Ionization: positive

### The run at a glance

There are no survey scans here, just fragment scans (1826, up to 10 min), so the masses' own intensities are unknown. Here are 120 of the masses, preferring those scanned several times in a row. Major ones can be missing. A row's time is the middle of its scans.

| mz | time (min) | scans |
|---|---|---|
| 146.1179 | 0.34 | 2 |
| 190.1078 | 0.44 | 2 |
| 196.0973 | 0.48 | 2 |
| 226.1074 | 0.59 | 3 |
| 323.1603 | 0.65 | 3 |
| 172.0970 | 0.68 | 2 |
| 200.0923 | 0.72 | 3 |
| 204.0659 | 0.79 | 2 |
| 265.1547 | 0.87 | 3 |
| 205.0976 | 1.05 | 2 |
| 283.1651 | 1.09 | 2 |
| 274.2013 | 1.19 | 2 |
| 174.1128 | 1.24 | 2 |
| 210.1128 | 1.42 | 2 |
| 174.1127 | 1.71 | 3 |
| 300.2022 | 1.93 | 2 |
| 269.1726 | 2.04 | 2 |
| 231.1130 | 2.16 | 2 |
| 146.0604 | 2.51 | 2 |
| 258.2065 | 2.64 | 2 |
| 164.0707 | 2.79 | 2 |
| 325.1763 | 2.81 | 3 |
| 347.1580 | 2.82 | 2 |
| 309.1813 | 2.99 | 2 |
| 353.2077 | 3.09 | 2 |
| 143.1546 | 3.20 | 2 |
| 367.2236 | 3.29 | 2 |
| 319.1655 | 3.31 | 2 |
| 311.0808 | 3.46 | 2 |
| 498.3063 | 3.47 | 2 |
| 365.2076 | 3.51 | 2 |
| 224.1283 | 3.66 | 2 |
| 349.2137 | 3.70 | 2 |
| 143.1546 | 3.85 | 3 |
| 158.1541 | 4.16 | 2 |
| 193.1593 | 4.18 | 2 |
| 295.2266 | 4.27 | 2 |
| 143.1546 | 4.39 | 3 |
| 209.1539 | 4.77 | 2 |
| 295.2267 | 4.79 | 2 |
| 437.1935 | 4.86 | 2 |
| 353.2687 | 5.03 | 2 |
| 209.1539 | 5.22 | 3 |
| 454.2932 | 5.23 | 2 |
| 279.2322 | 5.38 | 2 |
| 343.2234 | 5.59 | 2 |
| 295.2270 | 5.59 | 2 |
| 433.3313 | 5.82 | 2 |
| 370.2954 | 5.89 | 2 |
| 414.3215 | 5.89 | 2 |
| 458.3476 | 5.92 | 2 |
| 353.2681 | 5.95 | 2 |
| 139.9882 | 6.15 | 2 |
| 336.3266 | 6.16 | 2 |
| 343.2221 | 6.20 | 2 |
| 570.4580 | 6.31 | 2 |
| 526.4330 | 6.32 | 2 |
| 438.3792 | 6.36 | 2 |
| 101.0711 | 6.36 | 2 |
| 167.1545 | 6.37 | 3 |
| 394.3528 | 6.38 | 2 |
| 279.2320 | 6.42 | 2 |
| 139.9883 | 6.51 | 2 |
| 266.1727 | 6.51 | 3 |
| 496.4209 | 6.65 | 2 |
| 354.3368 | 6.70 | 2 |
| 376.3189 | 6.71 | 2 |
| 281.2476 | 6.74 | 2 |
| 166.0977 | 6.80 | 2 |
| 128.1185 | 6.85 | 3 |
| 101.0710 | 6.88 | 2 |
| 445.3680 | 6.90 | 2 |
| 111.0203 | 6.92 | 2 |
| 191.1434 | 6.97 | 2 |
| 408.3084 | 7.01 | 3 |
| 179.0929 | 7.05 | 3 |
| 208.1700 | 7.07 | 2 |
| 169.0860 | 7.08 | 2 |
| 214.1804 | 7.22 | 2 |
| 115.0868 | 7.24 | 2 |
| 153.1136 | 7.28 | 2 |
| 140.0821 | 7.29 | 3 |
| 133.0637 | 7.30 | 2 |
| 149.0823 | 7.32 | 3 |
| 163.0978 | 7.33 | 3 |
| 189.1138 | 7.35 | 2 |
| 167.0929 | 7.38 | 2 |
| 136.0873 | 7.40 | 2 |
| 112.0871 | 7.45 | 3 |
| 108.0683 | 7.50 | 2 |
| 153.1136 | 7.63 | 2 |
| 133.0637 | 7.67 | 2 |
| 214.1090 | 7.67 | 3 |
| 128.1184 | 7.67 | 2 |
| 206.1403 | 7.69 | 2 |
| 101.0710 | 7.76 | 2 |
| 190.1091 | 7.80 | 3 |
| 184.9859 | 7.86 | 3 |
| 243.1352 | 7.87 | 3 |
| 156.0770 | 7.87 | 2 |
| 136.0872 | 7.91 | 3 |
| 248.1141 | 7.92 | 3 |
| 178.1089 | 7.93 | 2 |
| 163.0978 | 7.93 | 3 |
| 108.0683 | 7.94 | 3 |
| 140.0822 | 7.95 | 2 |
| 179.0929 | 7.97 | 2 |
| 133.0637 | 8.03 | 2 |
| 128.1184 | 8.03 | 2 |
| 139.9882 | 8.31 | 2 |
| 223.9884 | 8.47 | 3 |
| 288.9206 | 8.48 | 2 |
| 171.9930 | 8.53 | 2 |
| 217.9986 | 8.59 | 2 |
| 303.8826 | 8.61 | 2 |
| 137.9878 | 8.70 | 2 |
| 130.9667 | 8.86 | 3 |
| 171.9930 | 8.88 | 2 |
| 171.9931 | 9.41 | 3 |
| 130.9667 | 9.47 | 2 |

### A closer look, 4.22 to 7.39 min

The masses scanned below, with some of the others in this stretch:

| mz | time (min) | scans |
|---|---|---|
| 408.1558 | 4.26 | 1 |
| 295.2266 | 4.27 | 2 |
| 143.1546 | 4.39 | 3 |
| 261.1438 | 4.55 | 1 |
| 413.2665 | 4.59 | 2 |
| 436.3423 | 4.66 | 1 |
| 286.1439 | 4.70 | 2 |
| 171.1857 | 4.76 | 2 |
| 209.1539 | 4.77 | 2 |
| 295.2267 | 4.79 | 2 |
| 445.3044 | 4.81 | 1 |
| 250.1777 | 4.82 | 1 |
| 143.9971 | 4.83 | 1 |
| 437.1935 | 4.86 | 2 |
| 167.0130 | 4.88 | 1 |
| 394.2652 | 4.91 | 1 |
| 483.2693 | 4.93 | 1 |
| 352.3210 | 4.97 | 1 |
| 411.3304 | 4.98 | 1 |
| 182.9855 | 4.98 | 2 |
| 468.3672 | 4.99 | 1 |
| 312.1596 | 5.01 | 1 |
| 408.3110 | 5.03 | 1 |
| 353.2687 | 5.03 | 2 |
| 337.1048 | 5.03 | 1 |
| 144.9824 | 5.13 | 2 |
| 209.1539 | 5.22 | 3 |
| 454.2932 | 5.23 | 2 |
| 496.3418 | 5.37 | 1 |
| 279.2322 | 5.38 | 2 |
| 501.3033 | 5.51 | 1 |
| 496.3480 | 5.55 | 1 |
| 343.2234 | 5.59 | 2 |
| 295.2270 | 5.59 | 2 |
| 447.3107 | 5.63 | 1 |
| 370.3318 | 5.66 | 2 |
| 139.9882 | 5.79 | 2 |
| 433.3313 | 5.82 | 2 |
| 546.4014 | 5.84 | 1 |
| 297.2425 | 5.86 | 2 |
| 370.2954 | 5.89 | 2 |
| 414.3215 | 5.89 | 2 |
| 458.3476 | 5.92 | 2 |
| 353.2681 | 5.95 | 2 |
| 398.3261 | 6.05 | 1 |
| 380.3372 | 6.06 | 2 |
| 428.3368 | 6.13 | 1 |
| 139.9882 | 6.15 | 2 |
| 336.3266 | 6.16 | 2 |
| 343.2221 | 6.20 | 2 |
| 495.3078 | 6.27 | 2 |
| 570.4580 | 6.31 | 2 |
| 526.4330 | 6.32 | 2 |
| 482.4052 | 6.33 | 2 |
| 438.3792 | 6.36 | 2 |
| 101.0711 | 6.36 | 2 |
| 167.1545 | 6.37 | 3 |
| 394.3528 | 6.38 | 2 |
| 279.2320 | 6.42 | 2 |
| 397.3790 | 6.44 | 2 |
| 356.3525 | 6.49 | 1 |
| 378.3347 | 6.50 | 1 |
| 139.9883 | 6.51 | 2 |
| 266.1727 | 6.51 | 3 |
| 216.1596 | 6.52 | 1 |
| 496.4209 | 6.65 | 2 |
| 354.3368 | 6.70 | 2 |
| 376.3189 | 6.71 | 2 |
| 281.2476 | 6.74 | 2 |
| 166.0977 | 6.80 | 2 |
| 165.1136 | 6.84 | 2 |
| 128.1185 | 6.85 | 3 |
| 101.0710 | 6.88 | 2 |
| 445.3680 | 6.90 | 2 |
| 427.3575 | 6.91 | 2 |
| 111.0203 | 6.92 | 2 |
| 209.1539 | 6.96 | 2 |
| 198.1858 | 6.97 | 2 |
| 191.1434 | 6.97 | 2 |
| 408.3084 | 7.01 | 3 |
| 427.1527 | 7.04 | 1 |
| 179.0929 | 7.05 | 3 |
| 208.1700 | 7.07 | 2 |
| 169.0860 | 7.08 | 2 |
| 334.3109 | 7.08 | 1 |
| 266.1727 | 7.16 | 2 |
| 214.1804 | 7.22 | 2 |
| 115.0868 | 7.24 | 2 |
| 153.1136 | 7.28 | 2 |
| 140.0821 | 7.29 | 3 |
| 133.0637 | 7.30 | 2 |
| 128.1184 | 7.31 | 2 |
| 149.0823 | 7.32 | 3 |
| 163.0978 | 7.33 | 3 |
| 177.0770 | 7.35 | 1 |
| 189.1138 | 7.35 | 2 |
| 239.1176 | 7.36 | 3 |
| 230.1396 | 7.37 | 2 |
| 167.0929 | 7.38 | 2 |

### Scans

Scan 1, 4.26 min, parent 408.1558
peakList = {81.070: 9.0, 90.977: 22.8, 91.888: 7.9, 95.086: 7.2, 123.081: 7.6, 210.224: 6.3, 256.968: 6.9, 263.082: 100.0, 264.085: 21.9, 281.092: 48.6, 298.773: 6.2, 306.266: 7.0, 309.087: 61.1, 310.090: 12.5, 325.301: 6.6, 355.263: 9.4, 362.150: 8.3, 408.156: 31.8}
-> Ion C22H22N3O5+, likely [M+H]+ of C22H21N3O5; structure open. Confidence 0.90.
Possible structures for C22H21N3O5 [M+H]+ (probability):
CC(C)C(NC(=O)c1cc2c([nH]c3ccccc32)c(-c2ccc(CO)o2)n1)C(=O)O (in silico) 23%
none of these 77%
Peak formulas, by exact mass:
81.070 = C6H9+
95.086 = C7H11+
123.081 = C8H11O+
263.082 = C16H11N2O2+
281.092 = C16H13N2O3+
309.087 = C17H13N2O4+
362.150 = C21H20N3O3+
408.156 = C22H22N3O5+ precursor

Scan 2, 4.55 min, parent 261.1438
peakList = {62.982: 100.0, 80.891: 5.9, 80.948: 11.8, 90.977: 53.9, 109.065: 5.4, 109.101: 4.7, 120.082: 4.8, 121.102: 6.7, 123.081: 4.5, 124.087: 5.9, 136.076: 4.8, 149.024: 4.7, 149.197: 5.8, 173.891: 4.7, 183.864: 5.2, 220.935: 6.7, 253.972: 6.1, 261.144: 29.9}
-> Reads as inorganic or metal-containing ion. Confidence 0.80.

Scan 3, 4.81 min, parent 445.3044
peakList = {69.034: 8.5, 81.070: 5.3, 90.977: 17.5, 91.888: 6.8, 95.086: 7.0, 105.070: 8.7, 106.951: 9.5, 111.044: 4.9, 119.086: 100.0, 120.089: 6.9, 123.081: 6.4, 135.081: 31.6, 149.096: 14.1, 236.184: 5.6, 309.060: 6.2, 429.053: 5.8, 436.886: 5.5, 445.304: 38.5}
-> Best ion formula, uncertain: C24H42N2NaO4+. Another ion of the same compound would help confirm this. Confidence 0.72.
Peak formulas, by exact mass:
69.034 = C4H5O+
81.070 = C6H9+
95.086 = C7H11+
105.070 = C8H9+
111.044 = C6H7O2+
119.086 = C9H11+
123.081 = C8H11O+
135.081 = C9H11O+
149.096 = C10H13O+
445.304 = C24H42N2NaO4+ precursor

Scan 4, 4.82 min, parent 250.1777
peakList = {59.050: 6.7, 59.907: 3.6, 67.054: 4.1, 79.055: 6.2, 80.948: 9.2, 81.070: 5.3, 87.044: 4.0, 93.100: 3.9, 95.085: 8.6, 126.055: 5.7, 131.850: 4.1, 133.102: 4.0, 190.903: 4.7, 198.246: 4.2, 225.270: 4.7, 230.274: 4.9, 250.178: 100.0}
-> Ion formula C13H25NNaO2+; adduct and structure open. Another ion of the same compound would help confirm this.

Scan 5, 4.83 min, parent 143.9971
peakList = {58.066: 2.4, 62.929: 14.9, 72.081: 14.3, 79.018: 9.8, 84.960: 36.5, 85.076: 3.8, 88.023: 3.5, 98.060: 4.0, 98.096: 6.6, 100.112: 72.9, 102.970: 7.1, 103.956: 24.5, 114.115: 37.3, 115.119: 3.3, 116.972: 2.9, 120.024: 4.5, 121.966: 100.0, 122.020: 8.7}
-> By mass alone: 79.018 C5H3O+. Formula: undetermined. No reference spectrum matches.

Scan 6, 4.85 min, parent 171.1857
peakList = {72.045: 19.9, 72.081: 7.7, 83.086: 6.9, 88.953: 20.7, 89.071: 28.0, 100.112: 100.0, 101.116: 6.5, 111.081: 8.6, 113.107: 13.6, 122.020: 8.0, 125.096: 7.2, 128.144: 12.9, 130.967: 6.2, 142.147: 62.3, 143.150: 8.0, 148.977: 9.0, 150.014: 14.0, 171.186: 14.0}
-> Ion C10H23N2+, likely [M+H]+ of C10H22N2; structure open. Confidence 0.86.
Possible structures for C10H22N2 [M+H]+ (probability):
N,N,N',N'-tetraethylethene-1,2-diamine, CCN(C=CN(CC)CC)CC 14%
none of these 86%
Peak formulas, by exact mass:
72.081 = C4H10N+
83.086 = C6H11+
100.112 = C6H14N+
113.107 = C6H13N2+
128.144 = C8H18N+
171.186 = C10H23N2+ precursor

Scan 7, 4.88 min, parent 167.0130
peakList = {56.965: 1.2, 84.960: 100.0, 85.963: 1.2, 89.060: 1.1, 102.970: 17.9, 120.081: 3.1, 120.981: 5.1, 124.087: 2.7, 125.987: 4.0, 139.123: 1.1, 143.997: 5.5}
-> Reads as inorganic or metal-containing ion. Confidence 0.80.

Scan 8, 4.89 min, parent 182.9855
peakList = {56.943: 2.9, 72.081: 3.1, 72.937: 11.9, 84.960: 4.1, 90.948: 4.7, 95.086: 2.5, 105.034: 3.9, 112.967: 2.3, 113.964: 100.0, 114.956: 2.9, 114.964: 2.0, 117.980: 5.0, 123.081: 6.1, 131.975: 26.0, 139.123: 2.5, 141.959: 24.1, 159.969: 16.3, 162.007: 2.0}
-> Reads as inorganic or metal-containing ion. Confidence 0.80.

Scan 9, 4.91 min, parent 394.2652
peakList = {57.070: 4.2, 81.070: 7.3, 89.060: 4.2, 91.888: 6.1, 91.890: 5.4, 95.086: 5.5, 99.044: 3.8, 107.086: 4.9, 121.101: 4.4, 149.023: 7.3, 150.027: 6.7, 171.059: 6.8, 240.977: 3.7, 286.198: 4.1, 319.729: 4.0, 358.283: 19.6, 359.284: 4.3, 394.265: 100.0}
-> By mass alone: 121.101 C9H13+, 107.086 C8H11+, 99.044 C5H7O2+, 95.086 C7H11+, 89.060 C4H9O2+, 81.070 C6H9+, 57.070 C4H9+. Possible markers: 89.060 (polyethylene glycol unit). Formula: undetermined. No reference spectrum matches.

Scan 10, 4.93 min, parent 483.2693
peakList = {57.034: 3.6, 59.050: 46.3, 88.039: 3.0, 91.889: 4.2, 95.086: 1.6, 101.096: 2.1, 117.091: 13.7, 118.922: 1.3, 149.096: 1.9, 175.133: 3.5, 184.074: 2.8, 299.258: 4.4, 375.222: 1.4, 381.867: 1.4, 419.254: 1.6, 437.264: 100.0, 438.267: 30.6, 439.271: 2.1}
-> Mass differences fit CH2O2 to 437.264. By mass alone: 117.091 C6H13O2+, 59.050 C3H7O+. Formula: undetermined. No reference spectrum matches.

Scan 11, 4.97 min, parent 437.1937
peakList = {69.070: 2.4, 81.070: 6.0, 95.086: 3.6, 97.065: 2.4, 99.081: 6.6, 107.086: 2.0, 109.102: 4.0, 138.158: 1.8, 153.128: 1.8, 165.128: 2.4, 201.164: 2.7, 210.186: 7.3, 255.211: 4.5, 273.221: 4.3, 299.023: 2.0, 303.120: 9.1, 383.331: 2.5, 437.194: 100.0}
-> Best ion formula, uncertain: C24H30NaO6+. Confidence 0.54.
Peak formulas, by exact mass:
69.070 = C5H9+
81.070 = C6H9+
95.086 = C7H11+
97.065 = C6H9O+
99.081 = C6H11O+
107.086 = C8H11+
109.102 = C8H13+
153.128 = C10H17O+
165.128 = C11H17O+
201.164 = C15H21+
255.211 = C19H27+
303.120 = C15H20NaO5+
437.194 = C24H30NaO6+ precursor

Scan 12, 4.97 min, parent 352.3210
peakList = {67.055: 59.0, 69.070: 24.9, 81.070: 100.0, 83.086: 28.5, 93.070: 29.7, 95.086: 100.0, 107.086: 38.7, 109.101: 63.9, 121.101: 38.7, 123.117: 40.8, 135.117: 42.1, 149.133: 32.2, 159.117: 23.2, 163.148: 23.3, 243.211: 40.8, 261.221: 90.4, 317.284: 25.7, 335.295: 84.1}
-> [M+NH4]+ of C22H38O2; a weak lead is butan-2-yl (9Z,12Z,15Z)-octadeca-9,12,15-trienoate, CCC=CCC=CCC=CCCCCCCCC(=O)OC(C)CC or something close to it. Confidence 0.51.
Peak formulas, by exact mass:
67.055 = C5H7+
69.070 = C5H9+
81.070 = C6H9+
83.086 = C6H11+
93.070 = C7H9+
95.086 = C7H11+
107.086 = C8H11+
109.101 = C8H13+
121.101 = C9H13+
123.117 = C9H15+
135.117 = C10H15+
149.133 = C11H17+
159.117 = C12H15+
163.148 = C12H19+
317.284 = C22H37O+
335.295 = C22H39O2+

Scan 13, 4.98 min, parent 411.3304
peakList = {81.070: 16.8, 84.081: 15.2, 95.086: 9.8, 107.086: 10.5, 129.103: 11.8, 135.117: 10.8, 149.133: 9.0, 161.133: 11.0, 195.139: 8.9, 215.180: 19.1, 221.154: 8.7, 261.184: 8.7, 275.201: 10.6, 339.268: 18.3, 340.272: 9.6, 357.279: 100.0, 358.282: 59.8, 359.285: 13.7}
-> [M+NH4]+ of C24H40O4; probably Deoxycholic acid, CC(CCC(=O)O)C1CCC2C3CCC4CC(O)CCC4(C)C3CC(O)C12C or a near isomer. Confidence 0.77. Likely class: Steroids and steroid derivatives. What was isolated is the M+1 isotope of that ion.

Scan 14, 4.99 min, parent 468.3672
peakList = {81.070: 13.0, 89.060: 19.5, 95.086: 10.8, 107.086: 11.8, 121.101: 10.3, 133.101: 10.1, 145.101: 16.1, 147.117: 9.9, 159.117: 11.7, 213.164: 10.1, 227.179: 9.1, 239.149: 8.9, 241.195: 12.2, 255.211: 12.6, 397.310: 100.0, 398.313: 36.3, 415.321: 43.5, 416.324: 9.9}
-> [M+NH4]+ of C27H46O5, probably trihydroxycholestanoic acid, CC(CCCC(C)C1CCC2C3C(O)CC4CC(O)CCC4(C)C3CC(O)C12C)C(=O)O. Confidence 0.74. Likely class: Steroids and steroid derivatives.
Possible structures for C27H46O5 [M+NH4]+ (probability):
trihydroxycholestanoic acid, CC(CCCC(C)C1CCC2C3C(O)CC4CC(O)CCC4(C)C3CC(O)C12C)C(=O)O 74%
CC(CCCC(C)C1CC(O)C2C3C(O)CC4CC(O)CCC4(C)C3CCC12C)C(=O)O 3%
none of these 23%
Peak formulas, by exact mass:
81.070 = C6H9+
95.086 = C7H11+
107.086 = C8H11+
121.101 = C9H13+
133.101 = C10H13+
145.101 = C11H13+
147.117 = C11H15+
159.117 = C12H15+
213.164 = C16H21+
227.179 = C17H23+
241.195 = C18H25+
255.211 = C19H27+
397.310 = C27H41O2+
415.321 = C27H43O3+

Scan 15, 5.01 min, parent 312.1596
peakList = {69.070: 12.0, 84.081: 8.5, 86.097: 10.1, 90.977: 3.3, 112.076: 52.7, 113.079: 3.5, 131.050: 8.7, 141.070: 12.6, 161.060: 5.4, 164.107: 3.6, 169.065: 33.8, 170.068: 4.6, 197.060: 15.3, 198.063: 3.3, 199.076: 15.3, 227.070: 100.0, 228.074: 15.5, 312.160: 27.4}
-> [M+H]+ of C19H21NO3, probably Piperettine, O=C(C=CC=CC=Cc1ccc2c(c1)OCO2)N1CCCCC1. Confidence 0.72. Likely class: Benzodioxoles.
Possible structures for C19H21NO3 [M+H]+ (probability):
Piperettine, O=C(C=CC=CC=Cc1ccc2c(c1)OCO2)N1CCCCC1 72%
none of these 28%
Peak formulas, by exact mass:
69.070 = C5H9+
84.081 = C5H10N+ tetrahydropyridinium (piperidine type)
86.097 = C5H12N+ (piece *N1CCCCC1)
112.076 = C6H10NO+ (piece *C(=O)N1CCCCC1)
131.050 = C9H7O+
141.070 = C11H9+
161.060 = C10H9O2+
169.065 = C12H9O+
197.060 = C13H9O2+
199.076 = C13H11O2+ (piece *C=CC=CC=Cc1ccc2c(c1)OCO2)
227.070 = C14H11O3+ (piece *C(=O)C=CC=CC=Cc1ccc2c(c1)OCO2)
312.160 = C19H22NO3+ precursor

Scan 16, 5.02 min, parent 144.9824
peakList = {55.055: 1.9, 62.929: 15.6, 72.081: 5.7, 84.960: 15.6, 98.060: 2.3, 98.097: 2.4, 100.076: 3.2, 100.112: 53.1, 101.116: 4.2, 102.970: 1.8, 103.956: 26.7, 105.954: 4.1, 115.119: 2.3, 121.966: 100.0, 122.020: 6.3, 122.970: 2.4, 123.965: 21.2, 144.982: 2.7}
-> Reads as inorganic or metal-containing ion. This scan alone may not settle the call. Confidence 0.78.

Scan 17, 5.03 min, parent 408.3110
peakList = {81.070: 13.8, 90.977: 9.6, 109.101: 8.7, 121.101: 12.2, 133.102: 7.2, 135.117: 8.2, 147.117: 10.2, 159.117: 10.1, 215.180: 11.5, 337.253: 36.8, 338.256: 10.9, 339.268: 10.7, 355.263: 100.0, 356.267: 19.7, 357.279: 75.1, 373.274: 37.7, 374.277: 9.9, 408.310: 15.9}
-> [M+NH4]+ of C24H38O4; a weak lead is 7alpha-hydroxy-3-oxo-5beta-cholan-24-oate, CC(CCC(=O)O)C1CCC2C3C(O)CC4CC(=O)CCC4(C)C3CCC12C or something close to it. Confidence 0.67. Likely class: Steroids and steroid derivatives.
Possible structures for C24H38O4 [M+NH4]+ (probability):
7alpha-hydroxy-3-oxo-5beta-cholan-24-oate, CC(CCC(=O)O)C1CCC2C3C(O)CC4CC(=O)CCC4(C)C3CCC12C 41%
12alpha-hydroxy-3-oxo-5beta-cholan-24-oate, CC(CCC(=O)O)C1CCC2C3CCC4CC(=O)CCC4(C)C3CC(O)C12C 24%
3beta-Hydroxy-11-oxo-5beta-cholan-24-oic Acid, CC(CCC(=O)O)C1CCC2C3CCC4CC(O)CCC4(C)C3C(=O)CC12C 6%
CC(CCC(=O)O)C1CCC2C3CC(=O)C4CC(O)CCC4(C)C3CCC12C 5%
none of these 24%
Peak formulas, by exact mass:
81.070 = C6H9+
109.101 = C8H13+
121.101 = C9H13+
133.102 = C10H13+
135.117 = C10H15+
147.117 = C11H15+
159.117 = C12H15+
215.180 = C16H23+
337.253 = C24H33O+
355.263 = C24H35O2+
373.274 = C24H37O3+
408.310 = C24H42NO4+ precursor

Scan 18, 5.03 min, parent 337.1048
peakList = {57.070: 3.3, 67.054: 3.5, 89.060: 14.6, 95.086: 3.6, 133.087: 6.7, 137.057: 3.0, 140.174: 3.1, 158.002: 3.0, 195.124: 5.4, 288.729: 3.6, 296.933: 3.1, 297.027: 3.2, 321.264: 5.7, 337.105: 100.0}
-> Best ion formula, uncertain: C18H18NaO5+. Another ion of the same compound would help confirm this. Confidence 0.73.
Peak formulas, by exact mass:
57.070 = C4H9+
67.054 = C5H7+
95.086 = C7H11+
137.057 = C6H10NaO2+
337.105 = C18H18NaO5+ precursor

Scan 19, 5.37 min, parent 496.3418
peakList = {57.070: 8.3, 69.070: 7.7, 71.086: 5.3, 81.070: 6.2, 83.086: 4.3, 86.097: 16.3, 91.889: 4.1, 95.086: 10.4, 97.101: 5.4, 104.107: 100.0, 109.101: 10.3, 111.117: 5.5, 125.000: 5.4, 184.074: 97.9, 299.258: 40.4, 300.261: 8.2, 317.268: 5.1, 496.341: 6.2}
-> Ion formula C24H51NO7P+; adduct and structure open. Confidence 1.00. Likely class: Glycerophospholipids.
Peak formulas, by exact mass:
57.070 = C4H9+
69.070 = C5H9+
71.086 = C5H11+
81.070 = C6H9+
83.086 = C6H11+
86.097 = C5H12N+
95.086 = C7H11+
97.101 = C7H13+
104.107 = C5H14NO+
109.101 = C8H13+
111.117 = C8H15+
125.000 = C2H6O4P+
184.074 = C5H15NO4P+
299.258 = C18H35O3+
317.268 = C18H37O4+
496.341 = C24H51NO7P+ precursor

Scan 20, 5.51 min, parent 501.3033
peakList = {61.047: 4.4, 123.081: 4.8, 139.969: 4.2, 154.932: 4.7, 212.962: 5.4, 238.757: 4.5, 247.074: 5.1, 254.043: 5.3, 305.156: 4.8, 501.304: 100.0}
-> Best ion formula, uncertain: C24H46NaO9+. Another ion of the same compound would help confirm this.

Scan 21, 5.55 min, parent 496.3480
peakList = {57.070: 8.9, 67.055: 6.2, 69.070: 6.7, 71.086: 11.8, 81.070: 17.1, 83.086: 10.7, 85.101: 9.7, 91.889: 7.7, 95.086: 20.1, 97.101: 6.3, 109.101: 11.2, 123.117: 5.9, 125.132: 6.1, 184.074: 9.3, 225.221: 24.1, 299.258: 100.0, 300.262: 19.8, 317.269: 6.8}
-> A weak lead: MGMG 15:0, C24H46O9, [M+NH4]+. Confidence 0.68.
Peak formulas, by exact mass:
57.070 = C4H9+
67.055 = C5H7+
69.070 = C5H9+
71.086 = C5H11+
81.070 = C6H9+
83.086 = C6H11+
85.101 = C6H13+
95.086 = C7H11+
97.101 = C7H13+
109.101 = C8H13+
123.117 = C9H15+
125.132 = C9H17+
225.221 = C15H29O+
299.258 = C18H35O3+
317.269 = C18H37O4+

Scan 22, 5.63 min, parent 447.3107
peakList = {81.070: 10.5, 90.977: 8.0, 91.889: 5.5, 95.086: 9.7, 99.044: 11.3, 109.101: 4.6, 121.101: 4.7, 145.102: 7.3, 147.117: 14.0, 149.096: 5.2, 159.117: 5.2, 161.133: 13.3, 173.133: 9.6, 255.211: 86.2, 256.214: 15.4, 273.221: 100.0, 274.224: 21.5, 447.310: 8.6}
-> Ion C27H43O5+, likely [M+H]+ of C27H42O5; structure open. Confidence 0.95.
Peak formulas, by exact mass:
81.070 = C6H9+
95.086 = C7H11+
99.044 = C5H7O2+
109.101 = C8H13+
121.101 = C9H13+
145.102 = C11H13+
147.117 = C11H15+
149.096 = C10H13O+
159.117 = C12H15+
161.133 = C12H17+
173.133 = C13H17+
255.211 = C19H27+
273.221 = C19H29O+
447.310 = C27H43O5+ precursor

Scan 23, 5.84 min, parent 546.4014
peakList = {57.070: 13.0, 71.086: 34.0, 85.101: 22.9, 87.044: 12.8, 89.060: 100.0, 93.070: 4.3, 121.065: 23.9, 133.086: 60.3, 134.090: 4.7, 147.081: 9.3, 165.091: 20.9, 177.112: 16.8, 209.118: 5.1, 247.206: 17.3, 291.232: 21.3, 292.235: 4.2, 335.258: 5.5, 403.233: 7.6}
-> [M+NH4]+ of C29H52O8; a weak lead is CCCCCCCCCc1ccc(OCCOCCOCCOCCOCCOCCOCCO)cc1 or something close to it. Confidence 0.52. Likely class: Benzene and substituted derivatives.
Possible structures for C29H52O8 [M+NH4]+ (probability):
CCCCCCCCCc1ccc(OCCOCCOCCOCCOCCOCCOCCO)cc1 22%
CCCCCCC(C)(C)c1ccc(OCCOCCOCCOCCOCCOCCOCCO)cc1 18%
none of these 60%
Peak formulas, by exact mass:
57.070 = C4H9+
71.086 = C5H11+
85.101 = C6H13+
87.044 = C4H7O2+
93.070 = C7H9+
121.065 = C8H9O+
147.081 = C10H11O+
165.091 = C10H13O2+
209.118 = C12H17O3+
247.206 = C17H27O+
291.232 = C19H31O2+
403.233 = C20H35O8+

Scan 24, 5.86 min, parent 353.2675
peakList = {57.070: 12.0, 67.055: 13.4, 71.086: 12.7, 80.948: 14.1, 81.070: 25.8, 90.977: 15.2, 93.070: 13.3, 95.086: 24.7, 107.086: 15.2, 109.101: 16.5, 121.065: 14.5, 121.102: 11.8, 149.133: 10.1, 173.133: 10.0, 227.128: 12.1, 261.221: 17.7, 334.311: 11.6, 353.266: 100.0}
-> Tentative: MG 18:3 (C21H36O4, [M+H]+). (monoacylglycerol).
Peak formulas, by exact mass:
57.070 = C4H9+
67.055 = C5H7+
81.070 = C6H9+
93.070 = C7H9+
95.086 = C7H11+
107.086 = C8H11+
109.101 = C8H13+
121.102 = C9H13+
149.133 = C11H17+
173.133 = C13H17+
261.221 = C18H29O+
353.266 = C21H37O4+ precursor

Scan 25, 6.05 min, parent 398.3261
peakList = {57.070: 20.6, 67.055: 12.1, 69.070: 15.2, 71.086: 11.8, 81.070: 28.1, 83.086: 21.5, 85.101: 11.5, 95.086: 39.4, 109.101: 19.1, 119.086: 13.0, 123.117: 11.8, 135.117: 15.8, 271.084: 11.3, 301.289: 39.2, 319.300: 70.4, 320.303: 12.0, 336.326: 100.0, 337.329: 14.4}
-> Ranked ion formulas (unconfirmed): C23H44NO4+, score 0.79. The first would be C23H43NO4 as [M+H]+. Assuming C23H44NO4+: fragments: 336.326 C22H42NO+, 319.300 C22H39O+, 301.289 C22H37+, 135.117 C10H15+, 123.117 C9H15+, 119.086 C9H11+, 109.101 C8H13+, 95.086 C7H11+, 85.101 C6H13+, 83.086 C6H11+, 81.070 C6H9+, 71.086 C5H11+, 69.070 C5H9+, 67.055 C5H7+, 57.070 C4H9+. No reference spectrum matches.

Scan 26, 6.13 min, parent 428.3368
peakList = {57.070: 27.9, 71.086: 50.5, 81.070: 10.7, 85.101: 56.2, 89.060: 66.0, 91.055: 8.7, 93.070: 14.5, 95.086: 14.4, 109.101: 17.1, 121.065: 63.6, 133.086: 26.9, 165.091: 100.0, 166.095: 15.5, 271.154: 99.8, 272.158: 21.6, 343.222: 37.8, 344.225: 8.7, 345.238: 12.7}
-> Ion C24H46NO5+, likely [M+NH4]+ of C24H42O5; structure open. Confidence 0.95.
Peak formulas, by exact mass:
57.070 = C4H9+
71.086 = C5H11+
81.070 = C6H9+
85.101 = C6H13+
91.055 = C7H7+
93.070 = C7H9+
95.086 = C7H11+
109.101 = C8H13+
121.065 = C8H9O+
165.091 = C10H13O2+
271.154 = C14H23O5+

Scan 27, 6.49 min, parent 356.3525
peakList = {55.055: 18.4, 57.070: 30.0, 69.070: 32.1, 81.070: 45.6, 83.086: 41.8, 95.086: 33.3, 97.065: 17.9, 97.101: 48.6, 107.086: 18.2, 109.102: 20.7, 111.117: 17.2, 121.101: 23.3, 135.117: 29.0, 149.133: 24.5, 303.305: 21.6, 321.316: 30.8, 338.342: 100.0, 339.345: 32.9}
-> Ion formula C22H46NO2+; adduct and structure open. Confidence 1.00.
Peak formulas, by exact mass:
55.055 = C4H7+
57.070 = C4H9+
69.070 = C5H9+
81.070 = C6H9+
83.086 = C6H11+
95.086 = C7H11+
97.065 = C6H9O+
97.101 = C7H13+
107.086 = C8H11+
109.102 = C8H13+
111.117 = C8H15+
121.101 = C9H13+
135.117 = C10H15+
149.133 = C11H17+
303.305 = C22H39+
321.316 = C22H41O+
338.342 = C22H44NO+

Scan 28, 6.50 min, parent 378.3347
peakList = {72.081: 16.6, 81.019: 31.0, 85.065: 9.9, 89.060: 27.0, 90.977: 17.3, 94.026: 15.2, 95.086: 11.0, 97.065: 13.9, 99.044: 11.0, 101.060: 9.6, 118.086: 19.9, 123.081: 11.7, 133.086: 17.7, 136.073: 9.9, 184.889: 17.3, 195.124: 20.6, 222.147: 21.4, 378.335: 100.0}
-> Ion formula C22H45NNaO2+; adduct and structure open. Another ion of the same compound would help confirm this. Confidence 0.98.
Peak formulas, by exact mass:
72.081 = C4H10N+
85.065 = C5H9O+
94.026 = C3H5NNaO+
95.086 = C7H11+
97.065 = C6H9O+
99.044 = C5H7O2+
101.060 = C5H9O2+
118.086 = C5H12NO2+
123.081 = C8H11O+
136.073 = C6H11NNaO+
222.147 = C11H21NNaO2+
378.335 = C22H45NNaO2+ precursor

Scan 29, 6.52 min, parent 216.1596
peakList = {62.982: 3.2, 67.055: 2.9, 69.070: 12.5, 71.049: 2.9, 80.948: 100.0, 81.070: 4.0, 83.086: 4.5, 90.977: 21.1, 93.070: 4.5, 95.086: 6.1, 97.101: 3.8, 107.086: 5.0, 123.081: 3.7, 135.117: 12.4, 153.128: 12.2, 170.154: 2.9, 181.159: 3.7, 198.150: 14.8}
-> Ion formula C11H22NO3+; adduct and structure open. Some main peaks are unassigned, so the spectrum may be mixed.

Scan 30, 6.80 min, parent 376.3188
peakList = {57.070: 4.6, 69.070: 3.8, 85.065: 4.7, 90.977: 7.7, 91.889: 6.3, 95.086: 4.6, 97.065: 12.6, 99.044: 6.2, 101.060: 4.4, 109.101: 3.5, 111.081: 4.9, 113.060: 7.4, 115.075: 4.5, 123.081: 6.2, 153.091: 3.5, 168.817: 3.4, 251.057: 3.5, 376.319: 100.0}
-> Ion formula C22H43NNaO2+; adduct and structure open. Another ion of the same compound would help confirm this. Confidence 0.97.
Peak formulas, by exact mass:
57.070 = C4H9+
69.070 = C5H9+
85.065 = C5H9O+
95.086 = C7H11+
97.065 = C6H9O+
99.044 = C5H7O2+
101.060 = C5H9O2+
109.101 = C8H13+
111.081 = C7H11O+
113.060 = C6H9O2+
115.075 = C6H11O2+
123.081 = C8H11O+
153.091 = C9H13O2+
376.319 = C22H43NNaO2+ precursor

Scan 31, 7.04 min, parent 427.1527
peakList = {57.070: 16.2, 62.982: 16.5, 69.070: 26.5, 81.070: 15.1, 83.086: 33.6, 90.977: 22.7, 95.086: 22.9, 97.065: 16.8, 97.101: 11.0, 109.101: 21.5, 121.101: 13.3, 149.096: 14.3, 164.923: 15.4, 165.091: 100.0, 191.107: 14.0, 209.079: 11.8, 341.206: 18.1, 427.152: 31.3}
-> By mass alone: 149.096 C10H13O+, 121.101 C9H13+, 109.101 C8H13+, 97.101 C7H13+, 97.065 C6H9O+, 95.086 C7H11+, 83.086 C6H11+, 81.070 C6H9+, 69.070 C5H9+, 57.070 C4H9+. Formula: undetermined. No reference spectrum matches.

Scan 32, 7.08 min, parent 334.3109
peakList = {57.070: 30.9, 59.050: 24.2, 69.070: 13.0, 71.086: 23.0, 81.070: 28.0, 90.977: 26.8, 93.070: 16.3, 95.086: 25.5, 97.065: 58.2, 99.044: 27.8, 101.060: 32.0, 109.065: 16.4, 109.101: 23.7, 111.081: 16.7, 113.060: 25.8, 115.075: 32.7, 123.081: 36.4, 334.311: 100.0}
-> Best ion formula, uncertain: C22H40NO+. Confidence 0.81.
Peak formulas, by exact mass:
57.070 = C4H9+
59.050 = C3H7O+
69.070 = C5H9+
71.086 = C5H11+
81.070 = C6H9+
93.070 = C7H9+
95.086 = C7H11+
97.065 = C6H9O+
109.065 = C7H9O+
109.101 = C8H13+
111.081 = C7H11O+
123.081 = C8H11O+
334.311 = C22H40NO+ precursor

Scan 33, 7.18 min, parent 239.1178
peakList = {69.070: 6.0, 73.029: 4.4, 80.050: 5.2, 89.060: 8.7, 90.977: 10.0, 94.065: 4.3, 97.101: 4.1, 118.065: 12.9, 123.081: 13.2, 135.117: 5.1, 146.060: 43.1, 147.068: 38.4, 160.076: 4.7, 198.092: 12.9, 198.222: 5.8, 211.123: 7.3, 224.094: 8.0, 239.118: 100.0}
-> Ion C15H15N2O+, likely [M+H]+ of C15H14N2O; structure open. Confidence 0.88.
Possible structures for C15H14N2O [M+H]+ (probability):
1-methyl-3-(pyridin-4-ylmethyl)-3H-indol-2-one, CN1C(=O)C(Cc2ccncc2)c2ccccc21 10%
1-methyl-3-(pyridin-3-ylmethyl)-3H-indol-2-one, CN1C(=O)C(Cc2cccnc2)c2ccccc21 3%
none of these 87%
Peak formulas, by exact mass:
69.070 = C5H9+
80.050 = C5H6N+
94.065 = C6H8N+
118.065 = C8H8N+
123.081 = C8H11O+
146.060 = C9H8NO+
147.068 = C9H9NO+•
160.076 = C10H10NO+
198.092 = C13H12NO+
211.123 = C14H15N2+
224.094 = C14H12N2O+•
239.118 = C15H15N2O+ precursor

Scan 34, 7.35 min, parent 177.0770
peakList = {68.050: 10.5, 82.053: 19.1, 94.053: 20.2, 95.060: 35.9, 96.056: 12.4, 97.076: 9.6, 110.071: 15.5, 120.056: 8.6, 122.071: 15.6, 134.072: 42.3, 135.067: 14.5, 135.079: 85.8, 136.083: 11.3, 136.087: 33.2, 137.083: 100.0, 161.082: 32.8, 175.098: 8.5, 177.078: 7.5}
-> Best ion formula, uncertain: C8H9N4O+. Confidence 0.85.
Peak formulas, by exact mass:
68.050 = C4H6N+
94.053 = C5H6N2+•
95.060 = C5H7N2+
96.056 = C4H6N3+
110.071 = C5H8N3+
120.056 = C6H6N3+
122.071 = C6H8N3+
134.072 = C7H8N3+
135.067 = C6H7N4+
135.079 = C7H9N3+•
177.078 = C8H9N4O+ precursor

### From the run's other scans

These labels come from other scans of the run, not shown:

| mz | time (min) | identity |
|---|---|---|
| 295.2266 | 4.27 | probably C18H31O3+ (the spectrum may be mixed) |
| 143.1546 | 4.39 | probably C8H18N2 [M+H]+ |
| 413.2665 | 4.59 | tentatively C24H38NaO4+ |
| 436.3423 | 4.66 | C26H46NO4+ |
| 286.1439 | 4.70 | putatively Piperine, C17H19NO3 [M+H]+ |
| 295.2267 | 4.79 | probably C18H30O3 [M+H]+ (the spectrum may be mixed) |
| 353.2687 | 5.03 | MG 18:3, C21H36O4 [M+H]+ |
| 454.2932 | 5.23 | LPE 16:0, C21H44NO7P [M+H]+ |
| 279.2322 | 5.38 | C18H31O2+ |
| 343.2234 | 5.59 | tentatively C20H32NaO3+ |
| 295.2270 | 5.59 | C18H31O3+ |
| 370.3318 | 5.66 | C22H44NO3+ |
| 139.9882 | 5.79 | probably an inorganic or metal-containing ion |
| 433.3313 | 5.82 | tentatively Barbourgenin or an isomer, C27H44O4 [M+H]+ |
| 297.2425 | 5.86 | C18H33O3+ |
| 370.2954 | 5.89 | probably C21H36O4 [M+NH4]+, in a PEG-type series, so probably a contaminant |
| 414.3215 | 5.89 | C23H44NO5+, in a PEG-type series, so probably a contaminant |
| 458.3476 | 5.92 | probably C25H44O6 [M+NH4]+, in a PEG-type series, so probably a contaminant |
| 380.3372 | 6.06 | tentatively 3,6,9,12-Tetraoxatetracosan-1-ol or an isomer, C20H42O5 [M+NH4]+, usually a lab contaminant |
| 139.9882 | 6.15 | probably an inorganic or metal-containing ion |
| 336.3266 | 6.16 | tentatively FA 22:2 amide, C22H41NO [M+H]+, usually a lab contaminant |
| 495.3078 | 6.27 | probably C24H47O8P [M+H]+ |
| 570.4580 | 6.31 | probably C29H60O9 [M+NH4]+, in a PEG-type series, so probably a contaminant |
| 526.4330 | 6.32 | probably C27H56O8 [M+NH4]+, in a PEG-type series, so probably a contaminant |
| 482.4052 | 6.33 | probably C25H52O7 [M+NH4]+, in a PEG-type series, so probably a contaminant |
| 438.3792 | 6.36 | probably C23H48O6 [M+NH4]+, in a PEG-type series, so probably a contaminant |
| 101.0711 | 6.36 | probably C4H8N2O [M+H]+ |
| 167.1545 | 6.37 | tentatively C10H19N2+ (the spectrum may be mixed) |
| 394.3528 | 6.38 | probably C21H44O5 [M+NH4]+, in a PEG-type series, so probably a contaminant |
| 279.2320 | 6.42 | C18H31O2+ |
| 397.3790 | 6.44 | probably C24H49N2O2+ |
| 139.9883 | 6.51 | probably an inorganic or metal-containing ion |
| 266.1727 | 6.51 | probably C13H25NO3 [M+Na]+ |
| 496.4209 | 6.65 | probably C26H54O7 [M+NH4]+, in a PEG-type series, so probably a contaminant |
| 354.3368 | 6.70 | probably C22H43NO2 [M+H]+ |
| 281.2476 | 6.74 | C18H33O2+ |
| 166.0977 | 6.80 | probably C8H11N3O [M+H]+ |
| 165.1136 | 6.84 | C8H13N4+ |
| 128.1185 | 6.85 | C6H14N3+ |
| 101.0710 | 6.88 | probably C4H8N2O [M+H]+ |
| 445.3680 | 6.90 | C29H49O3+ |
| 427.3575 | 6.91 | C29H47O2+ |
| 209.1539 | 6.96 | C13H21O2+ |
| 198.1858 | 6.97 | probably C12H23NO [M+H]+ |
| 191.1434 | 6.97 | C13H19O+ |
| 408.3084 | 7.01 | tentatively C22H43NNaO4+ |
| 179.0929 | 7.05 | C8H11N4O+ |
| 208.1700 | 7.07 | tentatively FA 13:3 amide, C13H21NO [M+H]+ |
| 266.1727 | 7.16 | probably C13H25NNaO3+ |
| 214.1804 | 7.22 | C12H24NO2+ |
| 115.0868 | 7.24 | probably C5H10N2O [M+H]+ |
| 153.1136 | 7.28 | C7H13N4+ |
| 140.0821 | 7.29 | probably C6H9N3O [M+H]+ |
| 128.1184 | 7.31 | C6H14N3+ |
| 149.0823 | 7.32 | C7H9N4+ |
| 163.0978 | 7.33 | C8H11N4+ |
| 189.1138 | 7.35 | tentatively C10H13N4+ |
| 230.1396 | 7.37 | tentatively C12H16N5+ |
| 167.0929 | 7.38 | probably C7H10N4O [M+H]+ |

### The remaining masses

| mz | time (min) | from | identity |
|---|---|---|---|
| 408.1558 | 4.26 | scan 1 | probably C22H21N3O5 [M+H]+ |
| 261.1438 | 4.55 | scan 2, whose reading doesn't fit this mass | no label |
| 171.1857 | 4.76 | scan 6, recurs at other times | probably C10H22N2 [M+H]+ (perhaps background, or a peak's tail) |
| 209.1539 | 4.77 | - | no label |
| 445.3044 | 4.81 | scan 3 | tentatively C24H42N2NaO4+ |
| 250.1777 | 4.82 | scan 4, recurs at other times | probably C13H25NNaO2+ (perhaps background, or a peak's tail) |
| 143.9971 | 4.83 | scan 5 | no label |
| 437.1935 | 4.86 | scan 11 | tentatively C24H30NaO6+ |
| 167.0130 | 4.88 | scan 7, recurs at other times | probably an inorganic or metal-containing ion (perhaps background, or a peak's tail) |
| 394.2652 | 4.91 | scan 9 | no label |
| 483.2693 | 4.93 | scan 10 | no label |
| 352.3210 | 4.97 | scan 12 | tentatively butan-2-yl (9Z,12Z,15Z)-octadeca-9,12,15-trienoate or an isomer, C22H38O2 [M+NH4]+ |
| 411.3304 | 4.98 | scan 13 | perhaps an isotope peak of C24H44NO4+ |
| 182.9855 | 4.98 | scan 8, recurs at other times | probably an inorganic or metal-containing ion (perhaps background, or a peak's tail) |
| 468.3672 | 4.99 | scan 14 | likely trihydroxycholestanoic acid, C27H46O5 [M+NH4]+ |
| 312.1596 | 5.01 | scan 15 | likely Piperettine, C19H21NO3 [M+H]+ |
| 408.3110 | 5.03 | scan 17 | tentatively 7alpha-hydroxy-3-oxo-5beta-cholan-24-oate or an isomer, C24H38O4 [M+NH4]+ |
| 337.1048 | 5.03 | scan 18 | tentatively C18H18NaO5+ |
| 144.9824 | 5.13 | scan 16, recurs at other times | probably an inorganic or metal-containing ion (perhaps background, or a peak's tail) |
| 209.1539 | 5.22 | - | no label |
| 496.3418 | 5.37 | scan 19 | C24H51NO7P+ |
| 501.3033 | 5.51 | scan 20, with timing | probably [M+Na]+ of the molecule that gives 496.3480 (tentatively MGMG 15:0) |
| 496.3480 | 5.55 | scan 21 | tentatively MGMG 15:0, C24H46O9 [M+NH4]+ |
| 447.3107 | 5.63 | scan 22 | probably C27H42O5 [M+H]+ |
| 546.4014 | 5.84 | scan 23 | tentatively CCCCCCCCCc1ccc(OCCOCCOCCOCCOCCOCCOCCO)cc1 or an isomer, C29H52O8 [M+NH4]+, usually a lab contaminant |
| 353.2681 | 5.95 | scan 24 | tentatively MG 18:3 or an isomer, C21H36O4 [M+H]+ |
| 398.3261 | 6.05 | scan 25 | no label |
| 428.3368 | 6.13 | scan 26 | probably C24H42O5 [M+NH4]+ |
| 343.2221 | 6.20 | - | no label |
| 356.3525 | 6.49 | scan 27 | C22H46NO2+ |
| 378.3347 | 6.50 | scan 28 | probably C22H45NNaO2+ |
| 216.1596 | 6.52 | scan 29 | probably C11H22NO3+ (the spectrum may be mixed) |
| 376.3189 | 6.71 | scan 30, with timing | probably [M+Na]+ of the molecule that gives 354.3368 (C22H43NO2) |
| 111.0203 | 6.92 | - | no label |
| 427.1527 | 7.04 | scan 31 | no label |
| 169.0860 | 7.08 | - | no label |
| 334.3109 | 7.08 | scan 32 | tentatively C22H40NO+ |
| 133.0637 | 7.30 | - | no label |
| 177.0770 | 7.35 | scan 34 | tentatively C8H9N4O+ |
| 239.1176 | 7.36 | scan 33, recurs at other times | probably C15H14N2O [M+H]+ (perhaps background, or a peak's tail) |

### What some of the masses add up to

- At 5.55 min, 2 masses probably come from one molecule, tentatively MGMG 15:0 (C24H46O9): 496.3480 [M+NH4]+ and 501.3033 [M+Na]+.
- At 6.70 min, 2 masses probably come from one molecule, C22H43NO2: 354.3368 [M+H]+ and 376.3189 [M+Na]+.